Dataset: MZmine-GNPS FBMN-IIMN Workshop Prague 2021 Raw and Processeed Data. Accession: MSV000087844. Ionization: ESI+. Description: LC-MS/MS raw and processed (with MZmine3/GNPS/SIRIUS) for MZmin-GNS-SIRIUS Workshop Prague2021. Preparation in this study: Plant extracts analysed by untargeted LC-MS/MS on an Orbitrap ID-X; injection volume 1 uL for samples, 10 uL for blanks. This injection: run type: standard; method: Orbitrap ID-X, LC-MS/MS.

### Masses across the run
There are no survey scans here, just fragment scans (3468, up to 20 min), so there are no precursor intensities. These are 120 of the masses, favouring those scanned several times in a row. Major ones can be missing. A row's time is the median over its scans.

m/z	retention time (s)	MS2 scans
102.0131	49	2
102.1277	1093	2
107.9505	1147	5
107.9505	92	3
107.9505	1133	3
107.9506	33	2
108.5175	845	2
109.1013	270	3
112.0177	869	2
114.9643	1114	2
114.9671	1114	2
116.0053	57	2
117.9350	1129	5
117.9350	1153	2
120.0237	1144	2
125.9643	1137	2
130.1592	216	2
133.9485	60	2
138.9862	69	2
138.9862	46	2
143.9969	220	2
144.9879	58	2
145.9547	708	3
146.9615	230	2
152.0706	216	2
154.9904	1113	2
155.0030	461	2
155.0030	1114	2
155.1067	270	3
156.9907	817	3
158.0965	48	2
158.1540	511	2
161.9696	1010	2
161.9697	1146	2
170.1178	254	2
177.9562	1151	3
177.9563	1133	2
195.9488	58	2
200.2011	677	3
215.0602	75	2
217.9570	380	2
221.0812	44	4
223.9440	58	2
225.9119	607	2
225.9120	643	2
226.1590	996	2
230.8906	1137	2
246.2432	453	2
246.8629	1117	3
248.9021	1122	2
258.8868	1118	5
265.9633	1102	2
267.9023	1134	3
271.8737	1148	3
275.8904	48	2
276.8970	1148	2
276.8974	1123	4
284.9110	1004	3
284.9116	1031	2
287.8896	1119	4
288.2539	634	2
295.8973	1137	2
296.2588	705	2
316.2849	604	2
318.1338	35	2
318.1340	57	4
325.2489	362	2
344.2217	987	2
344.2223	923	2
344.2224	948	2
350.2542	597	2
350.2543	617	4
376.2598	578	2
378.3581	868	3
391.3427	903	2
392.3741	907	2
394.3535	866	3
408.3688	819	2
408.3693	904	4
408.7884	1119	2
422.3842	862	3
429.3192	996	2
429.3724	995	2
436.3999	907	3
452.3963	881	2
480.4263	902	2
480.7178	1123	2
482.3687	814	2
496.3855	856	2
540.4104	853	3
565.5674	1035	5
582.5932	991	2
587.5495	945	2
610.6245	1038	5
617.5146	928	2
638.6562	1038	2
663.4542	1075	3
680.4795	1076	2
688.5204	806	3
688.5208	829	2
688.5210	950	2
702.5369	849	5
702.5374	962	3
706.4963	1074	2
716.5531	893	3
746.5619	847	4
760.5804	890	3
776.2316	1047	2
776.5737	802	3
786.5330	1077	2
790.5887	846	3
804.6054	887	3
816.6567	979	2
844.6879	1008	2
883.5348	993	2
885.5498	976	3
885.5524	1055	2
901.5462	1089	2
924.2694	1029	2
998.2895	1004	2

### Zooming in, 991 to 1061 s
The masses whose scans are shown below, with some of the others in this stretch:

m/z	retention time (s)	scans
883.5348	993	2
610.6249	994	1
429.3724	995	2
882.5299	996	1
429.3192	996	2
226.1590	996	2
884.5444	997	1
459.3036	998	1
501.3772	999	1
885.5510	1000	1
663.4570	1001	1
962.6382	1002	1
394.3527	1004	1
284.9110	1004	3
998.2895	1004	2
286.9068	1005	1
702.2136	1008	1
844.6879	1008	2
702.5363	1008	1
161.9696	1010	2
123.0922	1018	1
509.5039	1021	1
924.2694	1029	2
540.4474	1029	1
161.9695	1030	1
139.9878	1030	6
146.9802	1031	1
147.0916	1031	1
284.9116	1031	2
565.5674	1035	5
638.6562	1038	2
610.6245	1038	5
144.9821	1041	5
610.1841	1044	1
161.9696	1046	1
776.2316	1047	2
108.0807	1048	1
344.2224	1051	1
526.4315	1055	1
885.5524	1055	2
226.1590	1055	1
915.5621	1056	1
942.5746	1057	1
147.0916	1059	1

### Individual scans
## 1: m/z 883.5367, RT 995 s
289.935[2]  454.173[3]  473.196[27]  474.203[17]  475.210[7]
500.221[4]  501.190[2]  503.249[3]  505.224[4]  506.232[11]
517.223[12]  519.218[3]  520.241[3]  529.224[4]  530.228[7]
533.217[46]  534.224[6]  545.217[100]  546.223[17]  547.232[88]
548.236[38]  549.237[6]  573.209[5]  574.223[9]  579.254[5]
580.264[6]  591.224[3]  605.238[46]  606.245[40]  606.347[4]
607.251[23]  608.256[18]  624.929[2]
Likely formula C55H70N4O6 ([M+H]+, ion C55H71N4O6+). Confidence 0.75. Class: Tetrapyrroles and derivatives.
Fragment ions:
- 506.232 C33H32NO4+
- 517.223 C32H29N4O3+
- 533.217 C32H29N4O4+
- 534.224 C34H32NO5+
- 545.217 C33H29N4O4+
- 547.232 C33H31N4O4+
- 573.209 C34H29N4O5+
- 574.223 C36H32NO6+
- 579.254 C40H35O4+
- 605.238 C35H33N4O6+
- 606.245 C35H34N4O6+•
- 607.251 C35H35N4O6+
- 608.256 C41H36O5+•
Possible structures for C55H70N4O6 [M+H]+ (probability):
- C=Cc1c(C)c2cc3nc(c4c5[nH]c(cc6nc(cc1[nH]2)C(C=O)=C6CC)c(C)c5C(=O)C4C(=O)OC)C(CCC(=O)OCC=C(C)CCCC(C)CCCC(C)CCCC(C)C)=C3C (0.07)
- C=CC1=C(C=O)c2cc3[nH]c(cc4nc(c5c6[nH]c(cc1n2)c(C)c6C(=O)C5C(=O)OC)C(CCC(=O)OCC=C(C)CCCC(C)CCCC(C)CCCC(C)C)C4C)c(C)c3C=C (0.07)
- something else (0.86)

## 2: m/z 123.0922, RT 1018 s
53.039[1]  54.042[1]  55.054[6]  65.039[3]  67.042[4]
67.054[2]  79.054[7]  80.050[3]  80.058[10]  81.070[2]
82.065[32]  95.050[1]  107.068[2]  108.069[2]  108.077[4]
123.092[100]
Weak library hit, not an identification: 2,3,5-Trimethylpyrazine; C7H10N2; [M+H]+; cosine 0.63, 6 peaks. Ranked ion formulas (unconfirmed): C7H11N2+, score 0.81. The first would be C7H10N2 as [M+H]+. Under C7H11N2+: fragment formulas: 82.065 C5H8N+, 81.070 C6H9+, 80.050 C5H6N+, 79.054 C6H7+, 67.054 C5H7+, 65.039 C5H5+, 55.054 C4H7+.

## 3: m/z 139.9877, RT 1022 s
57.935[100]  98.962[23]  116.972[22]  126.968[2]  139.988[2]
Likely inorganic or metal-containing ion. Confidence 0.80.

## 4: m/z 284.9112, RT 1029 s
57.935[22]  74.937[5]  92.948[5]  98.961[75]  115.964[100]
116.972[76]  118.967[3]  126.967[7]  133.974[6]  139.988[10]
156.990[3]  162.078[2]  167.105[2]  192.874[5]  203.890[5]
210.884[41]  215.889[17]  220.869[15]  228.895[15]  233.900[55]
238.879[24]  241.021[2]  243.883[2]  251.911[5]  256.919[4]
Likely inorganic or metal-containing ion. Confidence 0.80.

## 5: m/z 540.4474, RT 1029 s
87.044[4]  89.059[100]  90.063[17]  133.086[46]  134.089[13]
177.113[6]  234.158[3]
Likely formula C28H58O8 ([M+NH4]+, ion C28H62NO8+). Confidence 0.90.
Possible structures for C28H58O8 [M+NH4]+ (probability):
- CCCCCCCCCCCCCCOCCOCCOCCOCCOCCOCCOCCO (0.21)
- CCCCCCCCCCCCC(C)OCCOCCOCCOCCOCCOCCOCCO (in silico) (0.08)
- something else (0.71)

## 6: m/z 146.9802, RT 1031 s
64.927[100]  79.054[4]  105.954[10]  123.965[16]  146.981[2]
Likely inorganic or metal-containing ion. A better scan would help confirm this. Confidence 0.60.

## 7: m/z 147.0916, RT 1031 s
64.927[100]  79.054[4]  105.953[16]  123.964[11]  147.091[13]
Ion formula probably C9H11N2+. This spectrum alone may not be enough to confirm it. Much of the strong signal is not assigned to this ion.

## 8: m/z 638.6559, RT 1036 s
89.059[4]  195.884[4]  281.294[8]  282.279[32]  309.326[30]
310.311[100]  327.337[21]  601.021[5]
Ranked ion formulas (unconfirmed): C40H84N3O2+, score 0.25.

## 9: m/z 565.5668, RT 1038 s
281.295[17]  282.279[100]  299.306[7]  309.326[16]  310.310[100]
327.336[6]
[M+H]+ of C36H72N2O2; probably N-[2-(hexadecanoylamino)ethyl]octadecanamide, CCCCCCCCCCCCCCCCCC(=O)NCCNC(=O)CCCCCCCCCCCCCCC or a near isomer. Confidence 0.73. Class: Fatty Acyls.
Fragment ions:
- 281.295 C18H37N2+
- 282.279 C18H36NO+
- 299.306 C18H39N2O+
- 309.326 C20H41N2+
- 310.310 C20H40NO+
- 327.336 C20H43N2O+

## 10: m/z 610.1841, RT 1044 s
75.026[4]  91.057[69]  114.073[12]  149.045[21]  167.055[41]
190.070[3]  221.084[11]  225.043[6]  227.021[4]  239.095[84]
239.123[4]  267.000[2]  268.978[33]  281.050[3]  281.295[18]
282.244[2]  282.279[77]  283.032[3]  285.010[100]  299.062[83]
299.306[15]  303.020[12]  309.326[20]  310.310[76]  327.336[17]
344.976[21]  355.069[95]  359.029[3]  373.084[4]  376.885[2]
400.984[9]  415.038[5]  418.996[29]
Likely siloxane background ion. Confidence 0.95.

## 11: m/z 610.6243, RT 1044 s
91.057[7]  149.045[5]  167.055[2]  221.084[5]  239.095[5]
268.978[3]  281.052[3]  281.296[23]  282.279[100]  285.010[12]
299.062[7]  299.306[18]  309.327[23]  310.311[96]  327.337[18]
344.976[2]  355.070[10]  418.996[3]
Likely siloxane background ion. A better scan would help confirm this. Confidence 0.92.

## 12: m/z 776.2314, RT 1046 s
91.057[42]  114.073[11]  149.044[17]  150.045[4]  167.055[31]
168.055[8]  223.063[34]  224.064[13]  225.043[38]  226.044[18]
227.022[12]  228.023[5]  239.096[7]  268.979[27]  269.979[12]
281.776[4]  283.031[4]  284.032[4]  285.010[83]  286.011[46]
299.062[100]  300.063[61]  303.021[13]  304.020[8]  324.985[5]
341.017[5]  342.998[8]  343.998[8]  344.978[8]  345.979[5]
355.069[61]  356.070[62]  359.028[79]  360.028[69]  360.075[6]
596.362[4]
Likely siloxane background ion. Confidence 0.95.

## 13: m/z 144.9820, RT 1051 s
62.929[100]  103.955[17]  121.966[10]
Likely inorganic or metal-containing ion. Confidence 0.80.

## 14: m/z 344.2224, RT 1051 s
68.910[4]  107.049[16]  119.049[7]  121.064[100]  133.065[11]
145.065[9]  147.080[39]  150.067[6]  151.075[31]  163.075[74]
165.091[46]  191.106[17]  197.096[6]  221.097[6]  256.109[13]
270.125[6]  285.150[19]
Ion formula probably C21H30NO3+. Confidence 0.64.
Fragment ions:
- 107.049 C7H7O+
- 119.049 C8H7O+
- 121.064 C8H9O+
- 133.065 C9H9O+
- 145.065 C10H9O+
- 147.080 C10H11O+
- 151.075 C9H11O2+
- 163.075 C10H11O2+
- 165.091 C10H13O2+
- 191.106 C12H15O2+
- 197.096 C14H13O+
- 256.109 C16H16O3+•
- 285.150 C18H21O3+ loss of C3H9N

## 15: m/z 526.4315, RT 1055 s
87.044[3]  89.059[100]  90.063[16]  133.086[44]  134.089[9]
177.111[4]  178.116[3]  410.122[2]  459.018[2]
Likely formula C27H56O8 ([M+NH4]+, ion C27H60NO8+). Confidence 0.89.
Possible structures for C27H56O8 [M+NH4]+ (probability):
- CCCCCCCCCCCCCOCCOCCOCCOCCOCCOCCOCCO (0.12)
- CCCCCCCCCCCC(C)OCCOCCOCCOCCOCCOCCOCCO (in silico) (0.06)
- something else (0.82)

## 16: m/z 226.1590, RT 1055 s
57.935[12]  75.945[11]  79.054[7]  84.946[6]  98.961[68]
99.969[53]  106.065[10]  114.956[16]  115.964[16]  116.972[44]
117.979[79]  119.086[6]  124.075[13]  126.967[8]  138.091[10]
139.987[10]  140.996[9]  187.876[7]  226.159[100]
No annotation.

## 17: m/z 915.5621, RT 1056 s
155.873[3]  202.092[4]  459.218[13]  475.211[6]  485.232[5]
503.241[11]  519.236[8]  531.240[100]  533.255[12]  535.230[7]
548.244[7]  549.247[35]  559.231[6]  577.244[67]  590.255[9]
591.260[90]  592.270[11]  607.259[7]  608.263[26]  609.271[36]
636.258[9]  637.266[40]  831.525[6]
Ion formula probably C56H75N4O7+. Confidence 0.59.
Fragment ions:
- 533.255 C33H33N4O3+
- 548.244 C35H34NO5+
- 549.247 C33H33N4O4+
- 559.231 C34H31N4O4+
- 577.244 C34H33N4O5+
- 590.255 C37H36NO6+
- 591.260 C35H35N4O5+
- 592.270 C37H38NO6+
- 608.263 C37H38NO7+
- 609.271 C35H37N4O6+
- 637.266 C36H37N4O7+
- 831.525 C53H71N2O6+ loss of C3H4N2O

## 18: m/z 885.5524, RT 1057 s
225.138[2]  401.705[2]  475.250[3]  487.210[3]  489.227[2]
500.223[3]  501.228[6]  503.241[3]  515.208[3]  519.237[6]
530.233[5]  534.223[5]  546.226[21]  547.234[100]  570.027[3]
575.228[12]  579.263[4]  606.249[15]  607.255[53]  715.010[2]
Tentatively Pheophytin-b, C=Cc1c(C)c2cc3nc(c4c5[nH]c(cc6nc(cc1[nH]2)C(C=O)=C6CC)c(C)c5C(=O)C4C(=O)OC)C(CCC(=O)OCC=C(C)CCCC(C)CCCC(C)CCCC(C)C)C3C or a related isomer (C55H72N4O6, [M+H]+). Confidence 0.51. Class: Tetrapyrroles and derivatives.
Fragment ions:
- 519.237 C32H31N4O3+
- 530.233 C35H32NO4+
- 534.223 C34H32NO5+
- 546.226 C35H32NO5+
- 547.234 C33H31N4O4+
- 575.228 C34H31N4O5+
- 606.249 C35H34N4O6+•
- 607.255 C35H35N4O6+
Possible structures for C55H72N4O6 [M+H]+ (probability):
- Pheophytin-b, C=Cc1c(C)c2cc3nc(c4c5[nH]c(cc6nc(cc1[nH]2)C(C=O)=C6CC)c(C)c5C(=O)C4C(=O)OC)C(CCC(=O)OCC=C(C)CCCC(C)CCCC(C)CCCC(C)C)C3C (0.38)
- something else (0.62)

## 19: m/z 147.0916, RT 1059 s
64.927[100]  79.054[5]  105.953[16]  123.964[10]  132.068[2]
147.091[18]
Ion formula probably C9H11N2+. This spectrum alone may not be enough to confirm it. Much of the strong signal is not assigned to this ion.

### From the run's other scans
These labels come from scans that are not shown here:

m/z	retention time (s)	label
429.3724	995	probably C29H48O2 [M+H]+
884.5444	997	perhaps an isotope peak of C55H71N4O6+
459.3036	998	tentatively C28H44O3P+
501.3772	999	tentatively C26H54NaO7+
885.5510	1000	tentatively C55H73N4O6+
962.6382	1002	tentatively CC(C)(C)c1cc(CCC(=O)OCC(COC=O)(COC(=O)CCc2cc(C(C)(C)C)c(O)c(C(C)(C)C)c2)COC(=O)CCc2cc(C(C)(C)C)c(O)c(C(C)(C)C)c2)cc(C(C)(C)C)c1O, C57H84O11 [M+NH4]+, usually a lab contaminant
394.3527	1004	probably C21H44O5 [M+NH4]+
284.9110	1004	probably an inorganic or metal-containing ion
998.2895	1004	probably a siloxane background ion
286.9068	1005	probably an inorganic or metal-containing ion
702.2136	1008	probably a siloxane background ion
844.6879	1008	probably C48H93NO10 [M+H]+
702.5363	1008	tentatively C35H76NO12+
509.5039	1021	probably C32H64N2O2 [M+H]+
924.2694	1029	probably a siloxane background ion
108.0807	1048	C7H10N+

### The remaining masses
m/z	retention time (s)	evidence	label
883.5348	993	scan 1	probably C55H70N4O6 [M+H]+
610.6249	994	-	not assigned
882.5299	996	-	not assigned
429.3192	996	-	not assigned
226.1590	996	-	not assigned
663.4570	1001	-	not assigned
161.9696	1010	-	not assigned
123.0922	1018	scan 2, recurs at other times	not assigned (perhaps background, or a peak's tail)
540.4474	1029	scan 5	probably C28H58O8 [M+NH4]+
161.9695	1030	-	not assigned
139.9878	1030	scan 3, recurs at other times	probably an inorganic or metal-containing ion (perhaps background, or a peak's tail)
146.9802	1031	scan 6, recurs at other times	probably an inorganic or metal-containing ion (perhaps background, or a peak's tail)
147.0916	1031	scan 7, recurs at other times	tentatively C9H11N2+ (the spectrum may be mixed) (perhaps background, or a peak's tail)
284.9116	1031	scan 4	probably an inorganic or metal-containing ion
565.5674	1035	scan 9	likely N-[2-(hexadecanoylamino)ethyl]octadecanamide or an isomer, C36H72N2O2 [M+H]+, usually a lab contaminant
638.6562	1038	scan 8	not assigned
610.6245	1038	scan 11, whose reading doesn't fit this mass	not assigned
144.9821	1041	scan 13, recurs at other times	probably an inorganic or metal-containing ion (perhaps background, or a peak's tail)
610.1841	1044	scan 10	probably a siloxane background ion
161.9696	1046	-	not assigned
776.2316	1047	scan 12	probably a siloxane background ion
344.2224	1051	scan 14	tentatively C21H30NO3+
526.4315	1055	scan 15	probably C27H56O8 [M+NH4]+
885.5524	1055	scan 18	tentatively Pheophytin-b or an isomer, C55H72N4O6 [M+H]+
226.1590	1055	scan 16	not assigned
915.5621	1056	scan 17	tentatively C56H75N4O7+
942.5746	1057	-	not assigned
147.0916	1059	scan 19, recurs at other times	tentatively C9H11N2+ (the spectrum may be mixed) (perhaps background, or a peak's tail)